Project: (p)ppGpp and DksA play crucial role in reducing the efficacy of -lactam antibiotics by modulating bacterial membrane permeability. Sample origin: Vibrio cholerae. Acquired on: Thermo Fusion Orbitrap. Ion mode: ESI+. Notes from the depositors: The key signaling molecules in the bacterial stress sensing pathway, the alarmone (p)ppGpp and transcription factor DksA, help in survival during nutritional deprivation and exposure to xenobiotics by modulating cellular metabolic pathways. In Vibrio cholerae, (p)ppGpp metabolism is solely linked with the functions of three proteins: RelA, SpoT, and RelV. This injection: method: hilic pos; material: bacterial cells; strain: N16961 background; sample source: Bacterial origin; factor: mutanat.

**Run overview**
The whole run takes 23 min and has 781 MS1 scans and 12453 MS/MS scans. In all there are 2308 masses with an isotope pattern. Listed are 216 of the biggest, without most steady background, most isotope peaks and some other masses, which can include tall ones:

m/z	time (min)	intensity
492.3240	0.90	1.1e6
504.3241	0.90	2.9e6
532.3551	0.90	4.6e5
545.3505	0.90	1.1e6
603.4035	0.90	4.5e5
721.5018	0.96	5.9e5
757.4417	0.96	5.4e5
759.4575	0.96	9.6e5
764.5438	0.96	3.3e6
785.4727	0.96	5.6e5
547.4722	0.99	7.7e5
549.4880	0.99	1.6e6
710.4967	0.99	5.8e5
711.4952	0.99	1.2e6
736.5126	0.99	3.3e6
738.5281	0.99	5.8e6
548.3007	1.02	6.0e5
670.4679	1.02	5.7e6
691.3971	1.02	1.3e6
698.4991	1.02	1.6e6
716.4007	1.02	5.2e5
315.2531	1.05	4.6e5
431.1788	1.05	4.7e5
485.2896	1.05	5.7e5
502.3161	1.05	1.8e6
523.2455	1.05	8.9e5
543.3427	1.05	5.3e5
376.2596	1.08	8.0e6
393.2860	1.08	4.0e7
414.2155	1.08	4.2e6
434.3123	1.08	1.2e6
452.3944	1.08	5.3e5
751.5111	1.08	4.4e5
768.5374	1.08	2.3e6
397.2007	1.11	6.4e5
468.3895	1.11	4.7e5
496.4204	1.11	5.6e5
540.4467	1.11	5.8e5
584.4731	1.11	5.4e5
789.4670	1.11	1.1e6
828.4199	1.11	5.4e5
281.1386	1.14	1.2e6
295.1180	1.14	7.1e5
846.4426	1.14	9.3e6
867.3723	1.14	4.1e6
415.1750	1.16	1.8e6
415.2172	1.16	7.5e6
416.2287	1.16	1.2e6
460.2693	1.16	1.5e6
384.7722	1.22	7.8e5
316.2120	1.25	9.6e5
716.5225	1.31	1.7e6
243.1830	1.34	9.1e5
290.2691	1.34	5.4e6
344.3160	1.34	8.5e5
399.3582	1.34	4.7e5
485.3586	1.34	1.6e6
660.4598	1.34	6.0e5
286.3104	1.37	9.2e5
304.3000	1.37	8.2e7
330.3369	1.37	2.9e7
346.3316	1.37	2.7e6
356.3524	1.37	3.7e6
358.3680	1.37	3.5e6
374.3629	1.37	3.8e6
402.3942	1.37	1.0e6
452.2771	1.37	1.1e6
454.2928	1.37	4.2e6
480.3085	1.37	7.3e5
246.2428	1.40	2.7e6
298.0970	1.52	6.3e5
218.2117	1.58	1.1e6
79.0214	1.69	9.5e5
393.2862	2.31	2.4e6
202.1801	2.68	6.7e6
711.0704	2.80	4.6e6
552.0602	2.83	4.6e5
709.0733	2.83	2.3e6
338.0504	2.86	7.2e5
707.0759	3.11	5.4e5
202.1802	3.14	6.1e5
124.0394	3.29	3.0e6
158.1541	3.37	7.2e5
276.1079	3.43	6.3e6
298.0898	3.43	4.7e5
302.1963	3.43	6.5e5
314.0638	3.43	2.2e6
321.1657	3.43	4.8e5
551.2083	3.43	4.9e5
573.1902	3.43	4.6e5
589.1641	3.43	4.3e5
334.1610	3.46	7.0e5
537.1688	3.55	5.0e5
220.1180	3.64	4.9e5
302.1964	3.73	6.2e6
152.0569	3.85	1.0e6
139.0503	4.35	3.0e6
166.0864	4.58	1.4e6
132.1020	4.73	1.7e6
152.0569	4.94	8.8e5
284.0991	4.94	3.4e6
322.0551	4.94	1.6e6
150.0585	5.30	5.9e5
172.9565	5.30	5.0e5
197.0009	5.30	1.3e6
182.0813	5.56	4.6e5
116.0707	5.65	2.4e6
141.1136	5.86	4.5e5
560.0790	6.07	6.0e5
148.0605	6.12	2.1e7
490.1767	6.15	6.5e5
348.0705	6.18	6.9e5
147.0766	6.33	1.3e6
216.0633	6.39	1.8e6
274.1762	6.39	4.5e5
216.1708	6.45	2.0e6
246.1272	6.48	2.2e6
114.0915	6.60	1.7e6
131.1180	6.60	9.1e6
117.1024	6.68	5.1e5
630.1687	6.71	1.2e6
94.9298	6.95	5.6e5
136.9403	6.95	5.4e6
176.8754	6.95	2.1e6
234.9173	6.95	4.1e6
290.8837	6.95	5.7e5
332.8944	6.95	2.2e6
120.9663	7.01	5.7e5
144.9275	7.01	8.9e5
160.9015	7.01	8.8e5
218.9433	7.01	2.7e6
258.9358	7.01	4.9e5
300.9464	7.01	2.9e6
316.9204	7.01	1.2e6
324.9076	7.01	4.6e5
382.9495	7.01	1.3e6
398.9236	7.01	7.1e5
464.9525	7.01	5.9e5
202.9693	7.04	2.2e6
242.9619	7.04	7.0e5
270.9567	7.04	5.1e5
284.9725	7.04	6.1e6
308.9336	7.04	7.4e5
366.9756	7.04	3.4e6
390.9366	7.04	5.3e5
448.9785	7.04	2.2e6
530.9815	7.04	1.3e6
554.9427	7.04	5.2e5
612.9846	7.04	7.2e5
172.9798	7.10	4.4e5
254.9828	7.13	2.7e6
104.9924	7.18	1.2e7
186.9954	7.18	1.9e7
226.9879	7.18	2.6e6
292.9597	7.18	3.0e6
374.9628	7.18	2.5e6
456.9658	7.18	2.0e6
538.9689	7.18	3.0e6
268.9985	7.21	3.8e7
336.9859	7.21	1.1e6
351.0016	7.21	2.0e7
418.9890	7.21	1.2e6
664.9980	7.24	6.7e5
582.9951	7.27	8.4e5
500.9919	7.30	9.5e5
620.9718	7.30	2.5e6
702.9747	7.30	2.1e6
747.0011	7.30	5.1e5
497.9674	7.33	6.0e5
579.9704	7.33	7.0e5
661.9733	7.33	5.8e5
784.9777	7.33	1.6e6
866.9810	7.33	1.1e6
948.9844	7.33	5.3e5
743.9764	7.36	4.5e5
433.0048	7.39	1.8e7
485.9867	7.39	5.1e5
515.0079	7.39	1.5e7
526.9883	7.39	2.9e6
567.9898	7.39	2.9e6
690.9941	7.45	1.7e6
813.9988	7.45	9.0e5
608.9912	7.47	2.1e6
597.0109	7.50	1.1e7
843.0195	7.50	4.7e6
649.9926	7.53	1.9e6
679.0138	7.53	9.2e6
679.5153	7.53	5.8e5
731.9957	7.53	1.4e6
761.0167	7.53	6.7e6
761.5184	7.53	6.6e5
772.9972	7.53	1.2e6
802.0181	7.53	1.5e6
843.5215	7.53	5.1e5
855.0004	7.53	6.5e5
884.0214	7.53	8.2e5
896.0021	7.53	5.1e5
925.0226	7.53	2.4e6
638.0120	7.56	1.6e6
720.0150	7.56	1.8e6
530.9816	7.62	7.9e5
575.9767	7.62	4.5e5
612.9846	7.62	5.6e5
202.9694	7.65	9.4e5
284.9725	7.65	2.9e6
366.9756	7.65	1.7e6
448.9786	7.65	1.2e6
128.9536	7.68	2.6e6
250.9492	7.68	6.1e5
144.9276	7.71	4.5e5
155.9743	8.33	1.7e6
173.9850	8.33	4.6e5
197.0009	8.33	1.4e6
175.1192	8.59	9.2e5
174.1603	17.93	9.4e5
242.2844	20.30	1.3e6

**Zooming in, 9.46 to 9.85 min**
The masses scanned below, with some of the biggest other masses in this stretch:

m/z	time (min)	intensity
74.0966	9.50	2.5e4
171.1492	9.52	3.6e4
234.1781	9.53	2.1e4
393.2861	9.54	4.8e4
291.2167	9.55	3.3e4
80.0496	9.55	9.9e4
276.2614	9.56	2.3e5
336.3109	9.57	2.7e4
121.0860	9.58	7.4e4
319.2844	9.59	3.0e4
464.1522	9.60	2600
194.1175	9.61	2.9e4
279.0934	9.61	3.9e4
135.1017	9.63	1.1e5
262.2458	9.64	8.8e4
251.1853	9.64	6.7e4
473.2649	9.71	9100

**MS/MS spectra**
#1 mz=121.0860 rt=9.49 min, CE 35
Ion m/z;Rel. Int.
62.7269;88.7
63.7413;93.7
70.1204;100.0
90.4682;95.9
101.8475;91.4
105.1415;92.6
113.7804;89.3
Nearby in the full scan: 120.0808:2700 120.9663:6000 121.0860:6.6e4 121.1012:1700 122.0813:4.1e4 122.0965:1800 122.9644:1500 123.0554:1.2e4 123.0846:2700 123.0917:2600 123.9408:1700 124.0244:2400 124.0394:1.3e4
Ion formula C5H13O3+; adduct and structure open. This scan alone may not settle the call. Some main peaks are unassigned, so the spectrum may be mixed.

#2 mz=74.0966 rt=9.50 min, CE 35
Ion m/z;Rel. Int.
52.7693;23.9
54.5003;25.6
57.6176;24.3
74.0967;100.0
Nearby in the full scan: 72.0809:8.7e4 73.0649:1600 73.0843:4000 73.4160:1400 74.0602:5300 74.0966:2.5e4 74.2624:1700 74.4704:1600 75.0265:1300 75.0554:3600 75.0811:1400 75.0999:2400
Best ion formula, uncertain: C4H12N+. This scan alone may not settle the call.

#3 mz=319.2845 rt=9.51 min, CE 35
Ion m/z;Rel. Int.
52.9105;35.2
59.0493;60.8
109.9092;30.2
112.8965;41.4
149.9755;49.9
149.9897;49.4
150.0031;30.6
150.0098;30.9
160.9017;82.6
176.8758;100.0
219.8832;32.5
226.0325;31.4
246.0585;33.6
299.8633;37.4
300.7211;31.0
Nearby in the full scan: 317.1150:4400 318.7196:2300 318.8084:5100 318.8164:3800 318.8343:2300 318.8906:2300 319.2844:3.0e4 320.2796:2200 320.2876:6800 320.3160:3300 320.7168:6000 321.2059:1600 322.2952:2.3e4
Best ion formula, uncertain: C18H39O4+. Another ion of the same compound would help confirm this. Some main peaks are unassigned, so the spectrum may be mixed.

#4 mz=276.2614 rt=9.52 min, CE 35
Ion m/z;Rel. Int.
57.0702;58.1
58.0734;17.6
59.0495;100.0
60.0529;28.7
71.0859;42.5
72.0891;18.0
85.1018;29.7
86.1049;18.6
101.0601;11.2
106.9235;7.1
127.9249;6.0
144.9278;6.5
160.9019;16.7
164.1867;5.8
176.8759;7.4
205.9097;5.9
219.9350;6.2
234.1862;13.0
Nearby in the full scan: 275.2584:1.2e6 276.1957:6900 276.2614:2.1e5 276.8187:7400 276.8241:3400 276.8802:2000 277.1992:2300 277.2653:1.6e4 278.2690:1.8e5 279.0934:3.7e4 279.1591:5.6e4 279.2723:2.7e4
Ion C16H35O3+, likely [M+H]+ of C16H34O3; structure open. The selected precursor is its M+1 isotope peak. Estimated probability 0.91.

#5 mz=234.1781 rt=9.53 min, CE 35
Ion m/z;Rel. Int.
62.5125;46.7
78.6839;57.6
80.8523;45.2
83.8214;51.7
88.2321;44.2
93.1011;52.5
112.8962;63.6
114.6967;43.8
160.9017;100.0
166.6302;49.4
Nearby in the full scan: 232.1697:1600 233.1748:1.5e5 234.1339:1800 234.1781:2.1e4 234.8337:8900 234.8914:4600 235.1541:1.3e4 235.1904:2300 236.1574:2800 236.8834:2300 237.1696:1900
Best ion formula, uncertain: C12H25O4+. The selected precursor is its M+1 isotope peak.

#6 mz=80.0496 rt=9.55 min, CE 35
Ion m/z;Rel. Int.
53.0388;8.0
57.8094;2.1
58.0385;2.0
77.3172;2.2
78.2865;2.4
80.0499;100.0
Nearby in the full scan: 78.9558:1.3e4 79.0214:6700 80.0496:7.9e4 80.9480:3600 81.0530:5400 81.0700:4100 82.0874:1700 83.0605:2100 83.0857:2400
Ion formula C5H6N+; adduct and structure open.

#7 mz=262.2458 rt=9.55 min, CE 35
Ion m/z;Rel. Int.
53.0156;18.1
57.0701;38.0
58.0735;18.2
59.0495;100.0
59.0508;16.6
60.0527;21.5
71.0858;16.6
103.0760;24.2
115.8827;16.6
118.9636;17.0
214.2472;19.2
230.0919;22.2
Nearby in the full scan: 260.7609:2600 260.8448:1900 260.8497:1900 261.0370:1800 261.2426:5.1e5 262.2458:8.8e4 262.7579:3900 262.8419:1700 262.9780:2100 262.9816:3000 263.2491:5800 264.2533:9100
Ion C15H33O3+, likely [M+H]+ of C15H32O3; structure open. The selected precursor is its M+1 isotope peak. Estimated probability 0.90.

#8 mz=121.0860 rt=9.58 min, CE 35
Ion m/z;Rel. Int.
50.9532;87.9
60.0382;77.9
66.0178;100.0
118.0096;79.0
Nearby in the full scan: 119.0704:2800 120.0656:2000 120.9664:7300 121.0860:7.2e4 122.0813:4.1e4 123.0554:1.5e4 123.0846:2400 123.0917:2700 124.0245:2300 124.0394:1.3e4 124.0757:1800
Ion C5H13O3+, likely [M+H]+ of C5H12O3; structure open. Some main peaks are unassigned, so the spectrum may be mixed.

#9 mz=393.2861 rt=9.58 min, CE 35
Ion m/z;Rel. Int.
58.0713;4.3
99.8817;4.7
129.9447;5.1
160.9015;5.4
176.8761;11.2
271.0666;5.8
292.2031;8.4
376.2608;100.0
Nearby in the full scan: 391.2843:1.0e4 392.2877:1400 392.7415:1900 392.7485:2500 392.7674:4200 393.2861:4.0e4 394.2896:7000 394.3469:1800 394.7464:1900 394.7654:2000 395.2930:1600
[M+NH4]+ of C21H33N3O3; best candidate, uncertain: CC(C)(C)C(=O)Nc1cc(NC(=O)C(C)(C)C)cc(NC(=O)C(C)(C)C)c1. Estimated probability 0.56. Likely class: Benzene and substituted derivatives. This scan alone may not settle the call.
Peaks:
  292.2031 = C16H26N3O2+ loss of C5H11NO
  376.2608 = C21H34N3O3+ loss of NH3
Possible structures for C21H33N3O3 [M+NH4]+ (probability):
  CC(C)(C)C(=O)Nc1cc(NC(=O)C(C)(C)C)cc(NC(=O)C(C)(C)C)c1, p=0.56
  none of these, p=0.44

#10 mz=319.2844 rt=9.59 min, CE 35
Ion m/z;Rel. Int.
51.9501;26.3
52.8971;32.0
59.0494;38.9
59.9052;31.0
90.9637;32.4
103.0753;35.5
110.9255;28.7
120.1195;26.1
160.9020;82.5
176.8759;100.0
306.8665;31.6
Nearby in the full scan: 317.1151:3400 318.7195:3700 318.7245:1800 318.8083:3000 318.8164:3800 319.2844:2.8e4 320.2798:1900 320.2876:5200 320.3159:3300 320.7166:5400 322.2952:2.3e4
Best ion formula, uncertain: C18H39O4+. Another ion of the same compound would help confirm this. Some main peaks are unassigned, so the spectrum may be mixed.

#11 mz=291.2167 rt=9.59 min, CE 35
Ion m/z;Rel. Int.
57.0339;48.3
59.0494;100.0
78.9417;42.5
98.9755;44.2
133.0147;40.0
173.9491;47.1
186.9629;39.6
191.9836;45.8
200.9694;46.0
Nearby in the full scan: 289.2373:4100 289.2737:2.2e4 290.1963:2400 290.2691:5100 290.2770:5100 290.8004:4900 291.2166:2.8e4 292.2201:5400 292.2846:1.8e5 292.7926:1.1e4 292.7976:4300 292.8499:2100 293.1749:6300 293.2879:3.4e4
Best ion formula, uncertain: C15H31O5+. This scan alone may not settle the call. Some main peaks are unassigned, so the spectrum may be mixed.

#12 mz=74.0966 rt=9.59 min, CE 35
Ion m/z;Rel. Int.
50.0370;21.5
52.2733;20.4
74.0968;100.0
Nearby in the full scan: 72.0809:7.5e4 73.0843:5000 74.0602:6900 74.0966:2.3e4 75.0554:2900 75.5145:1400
Best ion formula, uncertain: C4H12N+. This scan alone may not settle the call.

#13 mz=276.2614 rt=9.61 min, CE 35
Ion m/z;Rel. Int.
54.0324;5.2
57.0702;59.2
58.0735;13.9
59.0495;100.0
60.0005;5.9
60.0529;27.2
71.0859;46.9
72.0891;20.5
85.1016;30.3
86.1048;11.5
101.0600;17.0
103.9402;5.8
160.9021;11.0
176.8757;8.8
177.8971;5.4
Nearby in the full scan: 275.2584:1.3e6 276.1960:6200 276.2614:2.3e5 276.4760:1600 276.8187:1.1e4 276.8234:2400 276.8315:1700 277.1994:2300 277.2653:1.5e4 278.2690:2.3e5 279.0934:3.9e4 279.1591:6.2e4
Ion C16H35O3+, likely [M+H]+ of C16H34O3; structure open. The selected precursor is its M+1 isotope peak. Estimated probability 0.92.

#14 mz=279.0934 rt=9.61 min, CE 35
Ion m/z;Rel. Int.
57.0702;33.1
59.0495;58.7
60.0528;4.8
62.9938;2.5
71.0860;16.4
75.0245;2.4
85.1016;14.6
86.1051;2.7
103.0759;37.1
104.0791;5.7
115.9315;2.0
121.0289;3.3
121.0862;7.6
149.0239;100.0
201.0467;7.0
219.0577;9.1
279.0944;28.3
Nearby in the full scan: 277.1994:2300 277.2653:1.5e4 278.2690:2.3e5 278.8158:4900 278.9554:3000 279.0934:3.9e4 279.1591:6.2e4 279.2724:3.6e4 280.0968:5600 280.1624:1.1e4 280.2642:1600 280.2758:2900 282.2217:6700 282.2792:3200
Best ion formula, uncertain: C18H16OP+. The spectrum may be mixed.

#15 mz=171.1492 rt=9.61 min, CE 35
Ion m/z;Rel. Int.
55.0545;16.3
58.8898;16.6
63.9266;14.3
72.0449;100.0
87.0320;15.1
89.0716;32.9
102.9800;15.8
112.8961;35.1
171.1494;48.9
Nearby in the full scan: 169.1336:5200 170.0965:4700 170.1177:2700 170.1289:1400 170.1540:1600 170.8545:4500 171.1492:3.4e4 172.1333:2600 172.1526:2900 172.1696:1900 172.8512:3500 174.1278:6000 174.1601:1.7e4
[M+H]+ of C9H18N2O; best candidate, uncertain: 3-Cyclohexyl-1,1-dimethylurea, CN(C)C(=O)NC1CCCCC1. This scan alone may not settle the call. Estimated probability 0.56.
Peaks:
  55.0545 = C4H7+ loss of C5H12N2O
  72.0449 = C3H6NO+ loss of C6H13N
  89.0716 = C3H9N2O+ loss of C6H10
  171.1494 = precursor
Possible structures for C9H18N2O [M+H]+ (probability):
  3-Cyclohexyl-1,1-dimethylurea, CN(C)C(=O)NC1CCCCC1, p=0.56
  N,N,4,4,6-pentamethyl-5,6-dihydro-1,3-oxazin-2-amine, CC1CC(C)(C)N=C(N(C)C)O1, p=0.04
  none of these, p=0.40

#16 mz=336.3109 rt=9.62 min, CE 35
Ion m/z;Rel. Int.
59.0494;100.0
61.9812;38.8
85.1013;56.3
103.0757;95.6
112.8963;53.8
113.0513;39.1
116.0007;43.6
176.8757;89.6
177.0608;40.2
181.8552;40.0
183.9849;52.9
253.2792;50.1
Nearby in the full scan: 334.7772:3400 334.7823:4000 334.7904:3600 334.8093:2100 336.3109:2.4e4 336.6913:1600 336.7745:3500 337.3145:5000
Best ion formula, uncertain: C18H42NO4+. This scan alone may not settle the call. Some main peaks are unassigned, so the spectrum may be mixed.

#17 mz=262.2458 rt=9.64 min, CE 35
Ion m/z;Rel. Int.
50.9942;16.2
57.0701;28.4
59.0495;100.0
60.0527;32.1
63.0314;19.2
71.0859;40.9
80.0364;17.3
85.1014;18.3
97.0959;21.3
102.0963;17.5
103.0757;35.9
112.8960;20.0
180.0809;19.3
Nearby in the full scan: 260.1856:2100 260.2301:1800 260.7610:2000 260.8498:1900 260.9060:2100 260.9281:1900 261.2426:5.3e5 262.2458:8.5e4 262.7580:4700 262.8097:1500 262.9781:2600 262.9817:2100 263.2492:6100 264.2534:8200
Ion C15H33O3+, likely [M+H]+ of C15H32O3; structure open. The selected precursor is its M+1 isotope peak. Estimated probability 0.90.

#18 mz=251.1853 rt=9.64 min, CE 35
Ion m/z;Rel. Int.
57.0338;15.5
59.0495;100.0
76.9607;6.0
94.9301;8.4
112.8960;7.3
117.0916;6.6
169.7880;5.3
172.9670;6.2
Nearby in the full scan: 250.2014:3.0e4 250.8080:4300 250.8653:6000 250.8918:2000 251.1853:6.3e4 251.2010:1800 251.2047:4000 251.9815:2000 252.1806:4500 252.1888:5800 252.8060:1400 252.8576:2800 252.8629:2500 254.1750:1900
[M+H]+ of C12H26O5; a weak lead is Tetrapropylene glycol, CC(O)COC(C)COC(C)COC(C)CO or something close to it. Estimated probability 0.51.
Peaks:
  57.0338 = C3H5O+
  59.0495 = C3H7O+ loss of C9H20O4
  117.0916 = C6H13O2+ loss of C6H14O3
Possible structures for C12H26O5 [M+H]+ (probability):
  Tetrapropylene glycol, CC(O)COC(C)COC(C)COC(C)CO, p=0.32
  CC(O)COCC(C)OC(C)COCC(C)O, p=0.07
  1-[2-[2-(2-hydroxypropoxy)propoxy]propoxy]propan-2-ol, CC(O)COCC(C)OCC(C)OCC(C)O, p=0.06
  3-[3-[3-(3-hydroxypropoxy)propoxy]propoxy]propan-1-ol, OCCCOCCCOCCCOCCCO, p=0.04
  none of these, p=0.51

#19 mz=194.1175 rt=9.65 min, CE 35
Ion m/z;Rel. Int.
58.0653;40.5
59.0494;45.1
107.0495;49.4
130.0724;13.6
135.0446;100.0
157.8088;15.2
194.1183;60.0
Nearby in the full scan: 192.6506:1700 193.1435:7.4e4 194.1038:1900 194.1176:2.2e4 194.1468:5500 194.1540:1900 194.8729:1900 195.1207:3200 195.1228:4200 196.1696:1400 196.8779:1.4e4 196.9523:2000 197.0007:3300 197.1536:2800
[M]+ of C11H16NO2; a weak lead is (4-carboxyphenyl)methyl-trimethylazanium, C[N+](C)(C)Cc1ccc(C(=O)O)cc1 or something close to it. Estimated probability 0.51.
Peaks:
  58.0653 = C3H8N+ loss of C8H8O2
  59.0494 = C3H7O+ loss of C8H9NO
  107.0495 = C7H7O+ loss of C4H9NO
  135.0446 = C8H7O2+ loss of C3H9N
  194.1183 = precursor
Possible structures for C11H16NO2 [M]+ (probability):
  (4-carboxyphenyl)methyl-trimethylazanium, C[N+](C)(C)Cc1ccc(C(=O)O)cc1, p=0.33
  (3-carboxyphenyl)methyl-trimethylazanium, C[N+](C)(C)Cc1cccc(C(=O)O)c1, p=0.06
  none of these, p=0.61

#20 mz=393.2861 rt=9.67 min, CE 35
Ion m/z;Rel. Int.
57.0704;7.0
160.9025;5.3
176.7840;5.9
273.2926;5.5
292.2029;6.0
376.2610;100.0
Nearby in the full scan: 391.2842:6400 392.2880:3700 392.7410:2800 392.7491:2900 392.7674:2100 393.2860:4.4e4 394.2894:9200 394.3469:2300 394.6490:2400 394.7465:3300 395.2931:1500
Ion formula C21H37N4O3+; adduct and structure open. This scan alone may not settle the call. Estimated probability 0.91.
Peaks:
  57.0704 = C4H9+
  292.2029 = C16H26N3O2+ loss of C5H11NO
  376.2610 = C21H34N3O3+ loss of NH3

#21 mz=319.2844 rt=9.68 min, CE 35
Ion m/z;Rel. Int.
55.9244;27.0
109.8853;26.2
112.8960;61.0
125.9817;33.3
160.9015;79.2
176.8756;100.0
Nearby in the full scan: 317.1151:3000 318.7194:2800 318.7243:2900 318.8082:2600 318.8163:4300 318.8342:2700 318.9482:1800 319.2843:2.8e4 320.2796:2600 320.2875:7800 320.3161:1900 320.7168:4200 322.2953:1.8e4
Best ion formula, uncertain: C18H39O4+. Another ion of the same compound would help confirm this. Some main peaks are unassigned, so the spectrum may be mixed.

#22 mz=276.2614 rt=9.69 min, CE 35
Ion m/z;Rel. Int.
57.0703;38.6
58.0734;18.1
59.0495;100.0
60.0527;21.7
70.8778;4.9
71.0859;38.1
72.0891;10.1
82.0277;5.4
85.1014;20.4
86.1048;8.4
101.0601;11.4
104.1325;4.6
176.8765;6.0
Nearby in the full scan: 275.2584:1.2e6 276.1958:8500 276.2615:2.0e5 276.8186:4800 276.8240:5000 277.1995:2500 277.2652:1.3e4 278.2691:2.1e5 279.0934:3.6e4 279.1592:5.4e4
Ion C16H35O3+, likely [M+H]+ of C16H34O3; structure open. The selected precursor is its M+1 isotope peak. Estimated probability 0.92.

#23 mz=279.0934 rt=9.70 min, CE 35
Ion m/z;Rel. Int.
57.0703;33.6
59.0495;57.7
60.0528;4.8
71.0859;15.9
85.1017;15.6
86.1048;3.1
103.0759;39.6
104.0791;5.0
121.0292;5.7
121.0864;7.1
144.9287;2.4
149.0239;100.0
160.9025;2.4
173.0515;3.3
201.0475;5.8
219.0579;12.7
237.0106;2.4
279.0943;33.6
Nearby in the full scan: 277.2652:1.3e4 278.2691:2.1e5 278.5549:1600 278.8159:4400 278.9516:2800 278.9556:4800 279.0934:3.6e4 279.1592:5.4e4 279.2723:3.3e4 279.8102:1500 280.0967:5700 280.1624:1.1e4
Best ion formula, uncertain: C18H16OP+. The spectrum may be mixed.

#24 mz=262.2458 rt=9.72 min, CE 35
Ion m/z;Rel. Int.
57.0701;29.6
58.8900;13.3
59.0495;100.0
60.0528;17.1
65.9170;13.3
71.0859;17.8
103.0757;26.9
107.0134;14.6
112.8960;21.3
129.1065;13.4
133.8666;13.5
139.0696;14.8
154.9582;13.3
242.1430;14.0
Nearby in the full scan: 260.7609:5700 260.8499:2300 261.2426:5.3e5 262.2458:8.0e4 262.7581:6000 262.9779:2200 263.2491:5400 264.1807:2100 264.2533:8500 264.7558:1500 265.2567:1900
Ion C15H33O3+, likely [M+H]+ of C15H32O3; structure open. The selected precursor is its M+1 isotope peak. Estimated probability 0.90.

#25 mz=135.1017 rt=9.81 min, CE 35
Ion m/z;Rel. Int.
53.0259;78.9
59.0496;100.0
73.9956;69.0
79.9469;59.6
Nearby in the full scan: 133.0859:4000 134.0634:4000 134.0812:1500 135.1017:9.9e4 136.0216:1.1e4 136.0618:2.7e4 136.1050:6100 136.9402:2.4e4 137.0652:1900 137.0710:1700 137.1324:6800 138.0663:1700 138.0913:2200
Ion C6H15O3+, likely [M+H]+ of C6H14O3; structure open. Some main peaks are unassigned, so the spectrum may be mixed.

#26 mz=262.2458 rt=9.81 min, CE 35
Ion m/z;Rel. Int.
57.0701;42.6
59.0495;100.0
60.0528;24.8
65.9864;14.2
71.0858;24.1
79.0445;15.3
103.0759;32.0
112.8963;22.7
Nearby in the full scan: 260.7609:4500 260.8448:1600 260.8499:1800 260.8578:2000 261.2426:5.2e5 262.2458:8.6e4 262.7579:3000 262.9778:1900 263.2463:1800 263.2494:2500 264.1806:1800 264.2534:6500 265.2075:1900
Ion C15H33O3+, likely [M+H]+ of C15H32O3; structure open. The selected precursor is its M+1 isotope peak. Estimated probability 0.90.

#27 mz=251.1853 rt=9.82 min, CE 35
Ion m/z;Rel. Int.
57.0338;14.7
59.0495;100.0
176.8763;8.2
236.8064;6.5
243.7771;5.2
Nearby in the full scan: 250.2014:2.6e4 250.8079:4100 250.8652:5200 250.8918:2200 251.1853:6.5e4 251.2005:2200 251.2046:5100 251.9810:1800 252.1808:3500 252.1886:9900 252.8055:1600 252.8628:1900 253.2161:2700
[M+H]+ of C12H26O5; best candidate, uncertain: Tetrapropylene glycol, CC(O)COC(C)COC(C)COC(C)CO. Estimated probability 0.53.
Peaks:
  57.0338 = C3H5O+
  59.0495 = C3H7O+ loss of C9H20O4
Possible structures for C12H26O5 [M+H]+ (probability):
  Tetrapropylene glycol, CC(O)COC(C)COC(C)COC(C)CO, p=0.53
  CC(O)COC(C)COCC(C)OCC(C)O, p=0.06
  1-[2-[2-(2-hydroxypropoxy)propoxy]propoxy]propan-2-ol, CC(O)COCC(C)OCC(C)OCC(C)O, p=0.05
  CC(O)COCC(C)OC(C)COCC(C)O, p=0.05
  3-[3-[3-(3-hydroxypropoxy)propoxy]propoxy]propan-1-ol, OCCCOCCCOCCCOCCCO, p=0.05
  none of these, p=0.26

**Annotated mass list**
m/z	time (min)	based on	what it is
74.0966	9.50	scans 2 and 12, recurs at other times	tentatively C4H12N+ (perhaps background, or a peak's tail)
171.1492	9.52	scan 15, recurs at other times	tentatively 3-Cyclohexyl-1,1-dimethylurea, C9H18N2O [M+H]+ (perhaps background, or a peak's tail)
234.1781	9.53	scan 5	perhaps an isotope peak of C12H25O4+
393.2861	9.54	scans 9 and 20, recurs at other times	tentatively CC(C)(C)C(=O)Nc1cc(NC(=O)C(C)(C)C)cc(NC(=O)C(C)(C)C)c1, C21H33N3O3 [M+NH4]+, usually a lab contaminant (perhaps background, or a peak's tail)
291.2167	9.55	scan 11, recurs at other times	tentatively C15H31O5+ (the spectrum may be mixed) (perhaps background, or a peak's tail)
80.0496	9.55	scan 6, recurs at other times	probably C5H6N+ (perhaps background, or a peak's tail)
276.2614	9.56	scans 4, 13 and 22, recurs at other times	perhaps an isotope peak of C16H35O3+ (perhaps background, or a peak's tail)
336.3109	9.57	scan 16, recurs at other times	tentatively C18H42NO4+ (the spectrum may be mixed) (perhaps background, or a peak's tail)
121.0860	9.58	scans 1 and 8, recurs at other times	probably C5H12O3 [M+H]+ (the spectrum may be mixed) (perhaps background, or a peak's tail)
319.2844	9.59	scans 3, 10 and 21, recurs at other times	tentatively C18H39O4+ (the spectrum may be mixed) (perhaps background, or a peak's tail)
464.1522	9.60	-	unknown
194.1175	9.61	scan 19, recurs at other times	tentatively (4-carboxyphenyl)methyl-trimethylazanium or an isomer, C11H16NO2 [M]+, usually a lab contaminant (perhaps background, or a peak's tail)
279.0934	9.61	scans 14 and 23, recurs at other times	tentatively C18H16OP+ (the spectrum may be mixed) (perhaps background, or a peak's tail)
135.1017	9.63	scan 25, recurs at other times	probably C6H14O3 [M+H]+ (the spectrum may be mixed) (perhaps background, or a peak's tail)
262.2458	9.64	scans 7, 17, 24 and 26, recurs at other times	perhaps an isotope peak of C15H33O3+ (perhaps background, or a peak's tail)
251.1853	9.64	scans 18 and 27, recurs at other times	tentatively Tetrapropylene glycol or an isomer, C12H26O5 [M+H]+, usually a lab contaminant (perhaps background, or a peak's tail)
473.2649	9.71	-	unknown